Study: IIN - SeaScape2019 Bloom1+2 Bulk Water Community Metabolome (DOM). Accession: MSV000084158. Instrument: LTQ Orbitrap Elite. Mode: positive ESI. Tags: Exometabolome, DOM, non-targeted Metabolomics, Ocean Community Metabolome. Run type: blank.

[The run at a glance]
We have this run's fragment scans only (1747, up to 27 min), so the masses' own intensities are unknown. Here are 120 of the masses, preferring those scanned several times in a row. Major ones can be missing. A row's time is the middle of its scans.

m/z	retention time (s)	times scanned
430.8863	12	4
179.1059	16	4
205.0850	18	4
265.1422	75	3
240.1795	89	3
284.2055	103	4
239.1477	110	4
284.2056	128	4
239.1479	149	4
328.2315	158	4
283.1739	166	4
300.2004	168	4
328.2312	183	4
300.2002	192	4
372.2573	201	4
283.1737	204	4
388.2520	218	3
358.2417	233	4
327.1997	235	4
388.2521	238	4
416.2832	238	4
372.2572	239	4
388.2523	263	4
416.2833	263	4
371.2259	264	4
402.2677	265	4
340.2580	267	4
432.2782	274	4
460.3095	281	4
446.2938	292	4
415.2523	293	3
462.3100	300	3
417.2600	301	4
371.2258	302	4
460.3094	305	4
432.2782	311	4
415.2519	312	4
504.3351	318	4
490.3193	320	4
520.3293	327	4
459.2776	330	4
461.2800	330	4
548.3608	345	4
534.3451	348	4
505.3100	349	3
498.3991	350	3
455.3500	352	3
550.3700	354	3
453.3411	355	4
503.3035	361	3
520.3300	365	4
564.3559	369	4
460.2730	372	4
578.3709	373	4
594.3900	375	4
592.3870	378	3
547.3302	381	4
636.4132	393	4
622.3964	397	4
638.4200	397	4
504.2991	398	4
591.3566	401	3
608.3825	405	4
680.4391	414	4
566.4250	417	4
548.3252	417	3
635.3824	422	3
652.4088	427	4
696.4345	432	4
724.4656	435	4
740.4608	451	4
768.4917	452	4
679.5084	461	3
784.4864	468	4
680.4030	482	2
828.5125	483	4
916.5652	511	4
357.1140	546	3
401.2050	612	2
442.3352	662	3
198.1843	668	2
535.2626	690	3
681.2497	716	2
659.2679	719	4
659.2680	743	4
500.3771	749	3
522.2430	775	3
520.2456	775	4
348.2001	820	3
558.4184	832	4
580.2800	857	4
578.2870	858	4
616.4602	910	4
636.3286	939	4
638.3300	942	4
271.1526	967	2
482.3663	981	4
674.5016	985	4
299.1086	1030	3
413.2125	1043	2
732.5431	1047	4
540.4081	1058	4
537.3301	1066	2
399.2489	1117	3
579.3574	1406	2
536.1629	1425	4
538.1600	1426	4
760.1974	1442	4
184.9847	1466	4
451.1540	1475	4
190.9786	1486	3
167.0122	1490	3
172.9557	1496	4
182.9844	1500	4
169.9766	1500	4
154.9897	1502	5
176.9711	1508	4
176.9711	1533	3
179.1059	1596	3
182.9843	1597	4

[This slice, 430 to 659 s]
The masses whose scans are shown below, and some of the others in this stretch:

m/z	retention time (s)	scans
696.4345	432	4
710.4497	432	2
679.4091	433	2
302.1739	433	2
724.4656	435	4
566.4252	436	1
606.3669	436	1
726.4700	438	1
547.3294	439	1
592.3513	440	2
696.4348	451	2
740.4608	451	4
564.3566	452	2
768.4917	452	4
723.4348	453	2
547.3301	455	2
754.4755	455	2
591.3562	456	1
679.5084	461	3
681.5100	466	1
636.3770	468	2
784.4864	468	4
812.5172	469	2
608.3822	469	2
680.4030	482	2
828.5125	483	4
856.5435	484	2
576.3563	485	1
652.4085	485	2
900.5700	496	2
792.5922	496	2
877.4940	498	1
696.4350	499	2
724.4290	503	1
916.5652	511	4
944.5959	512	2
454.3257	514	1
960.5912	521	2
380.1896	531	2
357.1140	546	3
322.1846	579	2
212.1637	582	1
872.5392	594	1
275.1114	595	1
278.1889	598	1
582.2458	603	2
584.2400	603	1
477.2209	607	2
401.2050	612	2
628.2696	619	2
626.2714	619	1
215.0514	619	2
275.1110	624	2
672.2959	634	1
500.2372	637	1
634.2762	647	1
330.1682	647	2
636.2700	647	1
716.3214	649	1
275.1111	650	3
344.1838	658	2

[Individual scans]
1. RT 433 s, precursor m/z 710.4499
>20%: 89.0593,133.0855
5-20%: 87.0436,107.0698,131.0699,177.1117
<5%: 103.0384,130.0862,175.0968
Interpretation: C31H68NO16+; most likely C31H64O16 as [M+NH4]+. No structure assigned. Class: Organooxygen compounds.
Possible structures for C31H64O16 [M+NH4]+ (probability): COCCOCCOCCOCCOCCOCCOCCOCCOCCOCCOCCOCCOCCOCCOCCO 15% | OCCOCCOCCOCCOCCOCCOCCCOCCOCCOCCOCCOCCOCCOCCOCCO (in silico) 3% | CC(COCCOCCOCCOCCOCCOCCOCCO)OCCOCCOCCOCCOCCOCCOCCO (in silico) 3% | OCCOCCOCCOCCOCCOCCOCCOCCCOCCOCCOCCOCCOCCOCCOCCO (in silico) 3% | none of these 76%

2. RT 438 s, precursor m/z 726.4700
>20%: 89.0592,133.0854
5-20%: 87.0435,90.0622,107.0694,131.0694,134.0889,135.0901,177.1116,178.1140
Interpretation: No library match. No formula scored well. By mass alone: 133.0854 C6H13O3+, 107.0694 C4H11O3+, 89.0592 C4H9O2+, 87.0435 C4H7O2+.

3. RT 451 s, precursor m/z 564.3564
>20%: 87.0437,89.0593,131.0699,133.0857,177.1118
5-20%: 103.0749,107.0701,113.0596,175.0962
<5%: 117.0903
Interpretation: C24H50O13, [M+NH4]+: dodecaethylene glycol or an isomer (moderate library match). OCCOCCOCCOCCOCCOCCOCCOCCOCCOCCOCCOCCO. (Organic oxygen compounds > Organooxygen compounds)

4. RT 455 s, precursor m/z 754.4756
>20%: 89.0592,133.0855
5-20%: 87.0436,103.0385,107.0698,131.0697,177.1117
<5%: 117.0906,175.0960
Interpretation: [M+NH4]+ of C33H68O17; a weak lead is OCCCOCCOCCOCCOCCOCCOCCOCCOCCOCCOCCOCCOCCOCCOCCOCCO or something close to it.

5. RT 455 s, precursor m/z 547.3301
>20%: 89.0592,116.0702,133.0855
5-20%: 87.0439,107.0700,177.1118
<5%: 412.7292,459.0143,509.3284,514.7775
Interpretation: Appears at about the same time as scan 3, and together they fit one molecule, C24H50O13, as [M+NH4]+ there and [M+H]+ here. Likely dodecaethylene glycol, OCCOCCOCCOCCOCCOCCOCCOCCOCCOCCOCCOCCO (C24H50O13, [M+H]+). Class: Organooxygen compounds. A better scan would help confirm this.
Possible structures for C24H50O13 [M+H]+ (probability): dodecaethylene glycol, OCCOCCOCCOCCOCCOCCOCCOCCOCCOCCOCCOCCO 72% | OCCOCCOCCOCCOCCOCCCCOCCOCCOCCOCCOCCOO 3% | none of these 25%

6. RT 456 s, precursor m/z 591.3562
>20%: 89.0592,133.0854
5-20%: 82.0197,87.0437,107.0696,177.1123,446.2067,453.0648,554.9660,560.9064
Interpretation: Ion formula probably C26H55O14+. Another ion of the same compound would help confirm this.

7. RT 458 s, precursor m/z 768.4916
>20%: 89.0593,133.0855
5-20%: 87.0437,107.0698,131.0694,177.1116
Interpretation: C34H74NO17+; most likely C34H70O17 as [M+NH4]+. No structure assigned. Class: Organooxygen compounds.
Possible structures for C34H70O17 [M+NH4]+ (probability): CCC(CO)(COCCOCCOCCOCCOCCOCCOCCO)COCCOCCOCCOCCOCCOCCOCCO (in silico) 7% | CCC(COCCOCCOCCOCCO)(COCCOCCOCCOCCOCCO)COCCOCCOCCOCCOCCO (in silico) 4% | none of these 89%

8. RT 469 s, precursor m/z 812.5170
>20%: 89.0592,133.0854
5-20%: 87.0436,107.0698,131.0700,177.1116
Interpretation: C36H78NO18+; most likely C36H74O18 as [M+NH4]+. No structure assigned. Class: Organooxygen compounds.

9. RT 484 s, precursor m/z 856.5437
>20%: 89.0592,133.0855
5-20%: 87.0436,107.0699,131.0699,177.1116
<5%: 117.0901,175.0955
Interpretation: Ion formula probably C38H82NO19+. Class: Organooxygen compounds.
Possible structures for C38H78O19 [M+NH4]+ (probability): CCC(CO)(COCCOCCOCCOCCOCCOCCOCCOCCO)COCCOCCOCCOCCOCCOCCOCCOCCO (in silico) 8% | OCCOCCOCCOCCOCCOCCOCCOCCOCCCCOCCOCCOCCOCCOCCOCCOCCOCCOCCO 4% | none of these 88%

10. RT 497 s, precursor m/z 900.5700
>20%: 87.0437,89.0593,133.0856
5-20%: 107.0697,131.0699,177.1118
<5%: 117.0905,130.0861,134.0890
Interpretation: Ion formula probably C40H86NO20+.

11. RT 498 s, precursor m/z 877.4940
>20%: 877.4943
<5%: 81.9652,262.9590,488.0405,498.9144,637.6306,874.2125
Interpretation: Ion formula probably C38H78NaO20+. Another ion of the same compound would help confirm this.

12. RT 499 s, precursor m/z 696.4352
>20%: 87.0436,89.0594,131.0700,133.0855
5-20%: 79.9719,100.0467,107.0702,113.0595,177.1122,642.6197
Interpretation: Likely HO-PEG15-OH, OCCOCCOCCOCCOCCOCCOCCOCCOCCOCCOCCOCCOCCOCCOCCO (C30H62O16, [M+NH4]+). Class: Organooxygen compounds.
Possible structures for C30H62O16 [M+NH4]+ (probability): HO-PEG15-OH, OCCOCCOCCOCCOCCOCCOCCOCCOCCOCCOCCOCCOCCOCCOCCO 87% | none of these 13%

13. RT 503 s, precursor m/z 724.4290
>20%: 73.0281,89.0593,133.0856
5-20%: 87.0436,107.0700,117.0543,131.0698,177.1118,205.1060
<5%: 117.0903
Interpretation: C31H66NO17+; most likely C31H62O17 as [M+NH4]+. No structure assigned. Class: Carboxylic acids and derivatives.
Possible structures for C31H62O17 [M+NH4]+ (probability): O=C(O)CCOCCOCCOCCOCCOCCOCCOCCOCCOCCOCCOCCOCCOCCOCCO 15% | O=COCCOCCOCCOCCOCCOCCOCCOCCOCCOCCOCCOCCOCCOCCOCCO (in silico) 10% | COC(=O)COCCOCCOCCOCCOCCOCCOCCOCCOCCOCCOCCOCCOCCOCCO 8% | none of these 67%

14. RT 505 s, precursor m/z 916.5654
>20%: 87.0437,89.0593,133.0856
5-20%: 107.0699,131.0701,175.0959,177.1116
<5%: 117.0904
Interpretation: Likely OCCOCCOCCOCCOCCOCCOCCOCCOCCOCCOCCOCCOCCOCCOCCOCCOCCOCCOCCOCCO (C40H82O21, [M+NH4]+). Class: Organooxygen compounds.
Possible structures for C40H82O21 [M+NH4]+ (probability): OCCOCCOCCOCCOCCOCCOCCOCCOCCOCCOCCOCCOCCOCCOCCOCCOCCOCCOCCOCCO 77% | none of these 23%

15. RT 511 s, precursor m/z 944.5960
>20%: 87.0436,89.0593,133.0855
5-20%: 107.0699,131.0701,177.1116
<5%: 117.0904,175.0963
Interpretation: Ion formula probably C42H90NO21+.

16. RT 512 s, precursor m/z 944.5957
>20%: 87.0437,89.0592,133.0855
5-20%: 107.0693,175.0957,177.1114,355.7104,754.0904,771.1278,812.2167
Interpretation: Ion formula probably C42H90NO21+.

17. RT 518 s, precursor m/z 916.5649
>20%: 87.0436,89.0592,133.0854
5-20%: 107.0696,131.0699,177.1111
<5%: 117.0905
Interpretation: Likely OCCOCCOCCOCCOCCOCCOCCOCCOCCOCCOCCOCCOCCOCCOCCOCCOCCOCCOCCOCCO (C40H82O21, [M+NH4]+). Class: Organooxygen compounds.
Possible structures for C40H82O21 [M+NH4]+ (probability): OCCOCCOCCOCCOCCOCCOCCOCCOCCOCCOCCOCCOCCOCCOCCOCCOCCOCCOCCOCCO 77% | none of these 23%

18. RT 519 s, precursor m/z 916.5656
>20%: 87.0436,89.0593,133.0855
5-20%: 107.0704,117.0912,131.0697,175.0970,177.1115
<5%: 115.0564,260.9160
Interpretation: Likely OCCOCCOCCOCCOCCOCCOCCOCCOCCOCCOCCOCCOCCOCCOCCOCCOCCOCCOCCOCCO (C40H82O21, [M+NH4]+). Class: Organooxygen compounds.
Possible structures for C40H82O21 [M+NH4]+ (probability): OCCOCCOCCOCCOCCOCCOCCOCCOCCOCCOCCOCCOCCOCCOCCOCCOCCOCCOCCOCCO 76% | none of these 24%

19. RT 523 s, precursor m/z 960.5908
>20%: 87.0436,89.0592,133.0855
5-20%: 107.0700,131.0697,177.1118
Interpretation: Likely OCCOCCOCCOCCOCCOCCOCCOCCOCCOCCOCCOCCOCCOCCOCCOCCOCCOCCOCCOCCOCCO (C42H86O22, [M+NH4]+). Class: Organooxygen compounds.
Possible structures for C42H86O22 [M+NH4]+ (probability): OCCOCCOCCOCCOCCOCCOCCOCCOCCOCCOCCOCCOCCOCCOCCOCCOCCOCCOCCOCCOCCO 77% | none of these 23%

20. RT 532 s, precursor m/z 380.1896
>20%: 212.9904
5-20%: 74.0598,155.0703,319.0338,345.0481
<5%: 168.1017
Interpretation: Ion formula probably C16H30NO9+. Another ion of the same compound would help confirm this. Some main peaks are unassigned, so the spectrum may be mixed.

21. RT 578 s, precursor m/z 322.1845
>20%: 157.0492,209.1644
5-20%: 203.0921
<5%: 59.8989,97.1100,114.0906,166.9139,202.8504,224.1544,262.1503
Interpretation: C14H28NO7+; most likely C14H24O7 as [M+NH4]+. No structure assigned. A better scan would help confirm this.

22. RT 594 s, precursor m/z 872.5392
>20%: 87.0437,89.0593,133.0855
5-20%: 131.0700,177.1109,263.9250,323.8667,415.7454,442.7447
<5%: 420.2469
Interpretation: [M+NH4]+ of C38H78O20; a weak lead is OCCOCCOCCOCCOCCOCCOCCOCCOCCOCCOCCOCCOCCOCCOCCOCCOCCOCCOCCO or something close to it. Class: Organooxygen compounds.
Possible structures for C38H78O20 [M+NH4]+ (probability): OCCOCCOCCOCCOCCOCCOCCOCCOCCOCCOCCOCCOCCOCCOCCOCCOCCOCCOCCO 41% | none of these 59%

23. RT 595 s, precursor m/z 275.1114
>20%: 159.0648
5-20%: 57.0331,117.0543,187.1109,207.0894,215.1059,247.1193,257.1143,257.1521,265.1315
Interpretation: Ion formula probably C12H19O7+.
Possible structures for C12H18O7 [M+H]+ (probability): 2,3-diacetyloxypropyl 4-oxopentanoate, CC(=O)CCC(=O)OCC(COC(C)=O)OC(C)=O 9% | CC(=O)CCC(=O)OC(COC(C)=O)COC(C)=O (in silico) 8% | none of these 83%

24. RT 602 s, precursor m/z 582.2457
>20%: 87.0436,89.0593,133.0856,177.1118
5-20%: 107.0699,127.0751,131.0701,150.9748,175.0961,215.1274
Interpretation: [M+NH4]+ of C22H45BrO11; a weak lead is OCCOCCOCCOCCOCCOCCOCCOCCOCCOCCOCCBr or something close to it.
Possible structures for C22H45BrO11 [M+NH4]+ (probability): OCCOCCOCCOCCOCCOCCOCCOCCOCCOCCOCCBr 40% | none of these 60%

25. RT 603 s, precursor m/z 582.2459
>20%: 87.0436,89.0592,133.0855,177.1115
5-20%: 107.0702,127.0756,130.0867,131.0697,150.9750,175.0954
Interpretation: [M+NH4]+ of C22H45BrO11; a weak lead is OCCOCCOCCOCCOCCOCCOCCOCCOCCOCCOCCBr or something close to it.
Possible structures for C22H45BrO11 [M+NH4]+ (probability): OCCOCCOCCOCCOCCOCCOCCOCCOCCOCCOCCBr 40% | none of these 60%

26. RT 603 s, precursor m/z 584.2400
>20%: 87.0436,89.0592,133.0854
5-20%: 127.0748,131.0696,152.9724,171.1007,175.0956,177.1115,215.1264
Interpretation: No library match. Candidate ion formulas, none certain: C30H38N3O7S+ 0.14. By mass alone: 171.1007 C9H15O3+, 133.0854 C6H13O3+, 131.0696 C6H11O3+, 89.0592 C4H9O2+, 87.0436 C4H7O2+.

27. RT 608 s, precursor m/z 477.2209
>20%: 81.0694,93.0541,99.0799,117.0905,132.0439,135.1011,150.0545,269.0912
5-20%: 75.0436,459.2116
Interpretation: C24H33N2O8+; most likely C24H32N2O8 as [M+H]+. No structure assigned. Class: Benzene and substituted derivatives.

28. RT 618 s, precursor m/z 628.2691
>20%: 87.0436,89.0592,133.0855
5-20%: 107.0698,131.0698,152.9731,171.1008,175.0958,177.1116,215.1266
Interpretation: Tentatively OCCOCCOCCOCCOCCOCCOCCOCCOCCOCCOCCOCCBr (C24H49BrO12, [M+NH4]+). What was isolated is the M+2 isotope of that ion.

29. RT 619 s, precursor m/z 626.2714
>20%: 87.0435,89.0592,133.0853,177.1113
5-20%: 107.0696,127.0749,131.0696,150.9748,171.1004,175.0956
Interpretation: Likely OCCOCCOCCOCCOCCOCCOCCOCCOCCOCCOCCOCCBr (C24H49BrO12, [M+NH4]+).
Possible structures for C24H49BrO12 [M+NH4]+ (probability): OCCOCCOCCOCCOCCOCCOCCOCCOCCOCCOCCOCCBr 74% | none of these 26%

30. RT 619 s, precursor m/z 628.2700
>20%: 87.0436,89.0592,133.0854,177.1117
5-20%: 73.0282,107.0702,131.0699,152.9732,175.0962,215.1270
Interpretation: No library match. Candidate ion formulas, none certain: C26H47NO14P+ 0.43; C31H43NNaO11+ 0.24. By mass alone: 133.0854 C6H13O3+, 131.0699 C6H11O3+, 107.0702 C4H11O3+, 89.0592 C4H9O2+, 87.0436 C4H7O2+.

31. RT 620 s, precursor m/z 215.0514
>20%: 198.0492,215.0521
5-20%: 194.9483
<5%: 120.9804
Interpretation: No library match. Candidate ion formulas, none certain: C13H11OS+ 0.47.

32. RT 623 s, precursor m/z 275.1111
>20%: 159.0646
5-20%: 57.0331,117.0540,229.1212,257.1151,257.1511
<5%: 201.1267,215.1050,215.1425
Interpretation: Ion formula probably C12H19O7+.
Possible structures for C12H18O7 [M+H]+ (probability): 2,3-diacetyloxypropyl 4-oxopentanoate, CC(=O)CCC(=O)OCC(COC(C)=O)OC(C)=O 9% | CC(=O)CCC(=O)OC(COC(C)=O)COC(C)=O (in silico) 8% | none of these 83%

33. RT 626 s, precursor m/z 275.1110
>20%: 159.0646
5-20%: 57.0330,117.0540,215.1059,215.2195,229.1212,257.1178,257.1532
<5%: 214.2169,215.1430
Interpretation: Ion formula probably C12H19O7+.
Possible structures for C12H18O7 [M+H]+ (probability): 2,3-diacetyloxypropyl 4-oxopentanoate, CC(=O)CCC(=O)OCC(COC(C)=O)OC(C)=O 9% | CC(=O)CCC(=O)OC(COC(C)=O)COC(C)=O (in silico) 8% | none of these 83%

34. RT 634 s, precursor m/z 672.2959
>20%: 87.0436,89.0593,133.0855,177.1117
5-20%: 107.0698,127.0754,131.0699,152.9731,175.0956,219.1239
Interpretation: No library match. Candidate ion formulas, none certain: C28H51NO15P+ 0.34; C33H47NNaO12+ 0.19. By mass alone: 133.0855 C6H13O3+, 131.0699 C6H11O3+, 107.0698 C4H11O3+, 89.0593 C4H9O2+, 87.0436 C4H7O2+.

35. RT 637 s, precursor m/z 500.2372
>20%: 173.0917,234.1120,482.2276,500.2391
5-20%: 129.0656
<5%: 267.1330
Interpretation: Ion formula probably C26H34N3O7+. Class: Benzene and substituted derivatives.

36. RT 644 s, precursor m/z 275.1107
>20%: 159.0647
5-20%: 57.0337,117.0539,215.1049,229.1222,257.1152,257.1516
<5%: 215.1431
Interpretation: Ion formula probably C12H19O7+.
Possible structures for C12H18O7 [M+H]+ (probability): 2,3-diacetyloxypropyl 4-oxopentanoate, CC(=O)CCC(=O)OCC(COC(C)=O)OC(C)=O 9% | CC(=O)CCC(=O)OC(COC(C)=O)COC(C)=O (in silico) 8% | none of these 83%

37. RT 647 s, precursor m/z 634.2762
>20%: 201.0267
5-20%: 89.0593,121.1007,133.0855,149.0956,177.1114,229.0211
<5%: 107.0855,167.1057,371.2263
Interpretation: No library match. Candidate ion formulas, none certain: C31H44N3O9S+ 0.12. By mass alone: 149.0956 C10H13O+, 133.0855 C6H13O3+, 121.1007 C9H13+, 89.0593 C4H9O2+.

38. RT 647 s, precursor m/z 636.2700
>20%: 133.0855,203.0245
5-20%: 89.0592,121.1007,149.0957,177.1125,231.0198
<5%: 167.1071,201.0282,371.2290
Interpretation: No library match. No formula scored well. By mass alone: 149.0957 C10H13O+, 133.0855 C6H13O3+, 121.1007 C9H13+, 89.0592 C4H9O2+.

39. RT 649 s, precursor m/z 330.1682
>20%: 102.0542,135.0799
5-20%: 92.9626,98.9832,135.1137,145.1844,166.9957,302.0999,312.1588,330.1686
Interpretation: Composition C19H24NO4+; not identified further. A better scan would help confirm this.
Possible structures for C19H20O4 [M+NH4]+ (probability): [4-[2-(4-acetyloxyphenyl)propan-2-yl]phenyl] acetate, CC(=O)Oc1ccc(C(C)(C)c2ccc(OC(C)=O)cc2)cc1 16% | none of these 84%

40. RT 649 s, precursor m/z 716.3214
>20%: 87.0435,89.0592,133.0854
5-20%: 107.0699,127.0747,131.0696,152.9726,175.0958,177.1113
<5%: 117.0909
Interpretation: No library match. No formula scored well. By mass alone: 133.0854 C6H13O3+, 131.0696 C6H11O3+, 107.0699 C4H11O3+, 89.0592 C4H9O2+, 87.0435 C4H7O2+.

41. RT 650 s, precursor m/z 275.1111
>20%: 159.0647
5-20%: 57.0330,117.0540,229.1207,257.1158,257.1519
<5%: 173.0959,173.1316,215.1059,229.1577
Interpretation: Ion formula probably C12H19O7+.
Possible structures for C12H18O7 [M+H]+ (probability): 2,3-diacetyloxypropyl 4-oxopentanoate, CC(=O)CCC(=O)OCC(COC(C)=O)OC(C)=O 9% | CC(=O)CCC(=O)OC(COC(C)=O)COC(C)=O (in silico) 8% | none of these 83%

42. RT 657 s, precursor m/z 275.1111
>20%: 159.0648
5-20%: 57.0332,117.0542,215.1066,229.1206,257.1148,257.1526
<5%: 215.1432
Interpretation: Ion formula probably C12H19O7+.
Possible structures for C12H18O7 [M+H]+ (probability): 2,3-diacetyloxypropyl 4-oxopentanoate, CC(=O)CCC(=O)OCC(COC(C)=O)OC(C)=O 9% | CC(=O)CCC(=O)OC(COC(C)=O)COC(C)=O (in silico) 8% | none of these 83%

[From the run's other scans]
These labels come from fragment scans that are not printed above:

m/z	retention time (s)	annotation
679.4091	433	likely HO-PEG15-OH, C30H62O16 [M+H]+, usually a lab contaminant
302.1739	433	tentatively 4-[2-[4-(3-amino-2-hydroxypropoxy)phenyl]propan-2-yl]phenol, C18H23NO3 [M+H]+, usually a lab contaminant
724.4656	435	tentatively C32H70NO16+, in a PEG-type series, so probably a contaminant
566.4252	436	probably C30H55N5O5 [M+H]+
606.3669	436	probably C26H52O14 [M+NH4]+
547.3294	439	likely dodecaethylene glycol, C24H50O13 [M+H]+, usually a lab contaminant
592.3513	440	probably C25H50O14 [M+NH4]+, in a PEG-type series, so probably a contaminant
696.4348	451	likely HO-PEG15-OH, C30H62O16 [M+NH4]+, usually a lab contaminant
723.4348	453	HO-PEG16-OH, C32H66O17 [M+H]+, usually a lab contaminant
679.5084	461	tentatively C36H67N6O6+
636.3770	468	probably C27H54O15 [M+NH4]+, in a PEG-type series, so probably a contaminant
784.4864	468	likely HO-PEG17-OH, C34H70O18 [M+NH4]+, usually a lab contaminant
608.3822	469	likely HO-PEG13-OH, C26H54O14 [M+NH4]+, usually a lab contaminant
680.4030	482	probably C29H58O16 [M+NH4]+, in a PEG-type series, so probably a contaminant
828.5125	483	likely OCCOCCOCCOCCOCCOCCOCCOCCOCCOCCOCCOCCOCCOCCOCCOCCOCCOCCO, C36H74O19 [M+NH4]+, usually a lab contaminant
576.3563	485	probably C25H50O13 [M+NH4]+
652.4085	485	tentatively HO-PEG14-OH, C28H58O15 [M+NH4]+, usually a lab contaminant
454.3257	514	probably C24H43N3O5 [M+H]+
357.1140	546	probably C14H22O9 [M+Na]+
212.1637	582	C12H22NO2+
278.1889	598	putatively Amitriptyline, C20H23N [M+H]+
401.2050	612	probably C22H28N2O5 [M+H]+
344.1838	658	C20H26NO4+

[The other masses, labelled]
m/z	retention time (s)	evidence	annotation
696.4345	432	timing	probably [M+NH4]+ of the molecule that gives 679.4091 (likely HO-PEG15-OH), usually a lab contaminant
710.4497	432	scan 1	probably C31H64O16 [M+NH4]+, in a PEG-type series, so probably a contaminant
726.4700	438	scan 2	unlabelled
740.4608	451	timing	probably [M+NH4]+ of the molecule that gives 723.4348 (HO-PEG16-OH), usually a lab contaminant
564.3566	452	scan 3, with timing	probably [M+NH4]+ of the molecule that gives 547.3301 (likely dodecaethylene glycol), usually a lab contaminant
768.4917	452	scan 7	probably C34H70O17 [M+NH4]+, in a PEG-type series, so probably a contaminant
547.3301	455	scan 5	likely dodecaethylene glycol, C24H50O13 [M+H]+, usually a lab contaminant
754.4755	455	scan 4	tentatively OCCCOCCOCCOCCOCCOCCOCCOCCOCCOCCOCCOCCOCCOCCOCCOCCO or an isomer, C33H68O17 [M+NH4]+, usually a lab contaminant
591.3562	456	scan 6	tentatively C26H55O14+, in a PEG-type series, so probably a contaminant
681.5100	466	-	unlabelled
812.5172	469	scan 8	probably C36H74O18 [M+NH4]+, in a PEG-type series, so probably a contaminant
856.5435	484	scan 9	tentatively C38H82NO19+, in a PEG-type series, so probably a contaminant
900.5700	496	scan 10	tentatively C40H86NO20+, in a PEG-type series, so probably a contaminant
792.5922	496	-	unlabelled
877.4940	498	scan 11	tentatively C38H78NaO20+
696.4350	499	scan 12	likely HO-PEG15-OH, C30H62O16 [M+NH4]+, usually a lab contaminant
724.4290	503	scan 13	probably C31H62O17 [M+NH4]+, in a PEG-type series, so probably a contaminant
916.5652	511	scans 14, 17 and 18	likely OCCOCCOCCOCCOCCOCCOCCOCCOCCOCCOCCOCCOCCOCCOCCOCCOCCOCCOCCOCCO, C40H82O21 [M+NH4]+, usually a lab contaminant
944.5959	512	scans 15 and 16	tentatively C42H90NO21+, in a PEG-type series, so probably a contaminant
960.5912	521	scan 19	likely OCCOCCOCCOCCOCCOCCOCCOCCOCCOCCOCCOCCOCCOCCOCCOCCOCCOCCOCCOCCOCCO, C42H86O22 [M+NH4]+, usually a lab contaminant
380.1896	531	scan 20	tentatively C16H30NO9+ (the spectrum may be mixed)
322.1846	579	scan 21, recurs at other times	probably C14H24O7 [M+NH4]+ (perhaps background, or a peak's tail)
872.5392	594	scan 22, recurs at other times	tentatively OCCOCCOCCOCCOCCOCCOCCOCCOCCOCCOCCOCCOCCOCCOCCOCCOCCOCCOCCO or an isomer, C38H78O20 [M+NH4]+, usually a lab contaminant (perhaps background, or a peak's tail)
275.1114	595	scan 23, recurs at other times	tentatively C12H19O7+ (perhaps background, or a peak's tail)
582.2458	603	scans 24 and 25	tentatively OCCOCCOCCOCCOCCOCCOCCOCCOCCOCCOCCBr or an isomer, C22H45BrO11 [M+NH4]+, usually a lab contaminant
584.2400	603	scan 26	unlabelled
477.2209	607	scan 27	probably C24H32N2O8 [M+H]+
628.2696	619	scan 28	perhaps an isotope peak of C24H53BrNO12+
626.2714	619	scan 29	likely OCCOCCOCCOCCOCCOCCOCCOCCOCCOCCOCCOCCBr, C24H49BrO12 [M+NH4]+, usually a lab contaminant
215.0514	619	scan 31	unlabelled
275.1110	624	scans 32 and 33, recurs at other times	tentatively C12H19O7+ (perhaps background, or a peak's tail)
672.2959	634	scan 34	unlabelled
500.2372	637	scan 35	tentatively C26H34N3O7+
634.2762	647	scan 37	unlabelled
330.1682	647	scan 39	probably C19H24NO4+
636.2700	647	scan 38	unlabelled
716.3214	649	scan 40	unlabelled
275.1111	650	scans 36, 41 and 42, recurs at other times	tentatively C12H19O7+ (perhaps background, or a peak's tail)

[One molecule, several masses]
- At 433 s, 2 masses probably come from one molecule, likely HO-PEG15-OH (C30H62O16), usually a lab contaminant: 679.4091 [M+H]+ and 696.4345 [M+NH4]+.
- At 453 s, 2 masses probably come from one molecule, HO-PEG16-OH (C32H66O17), usually a lab contaminant: 723.4348 [M+H]+ and 740.4608 [M+NH4]+.
- At 455 s, 2 masses probably come from one molecule, likely dodecaethylene glycol (C24H50O13), usually a lab contaminant: 547.3301 [M+H]+ and 564.3566 [M+NH4]+.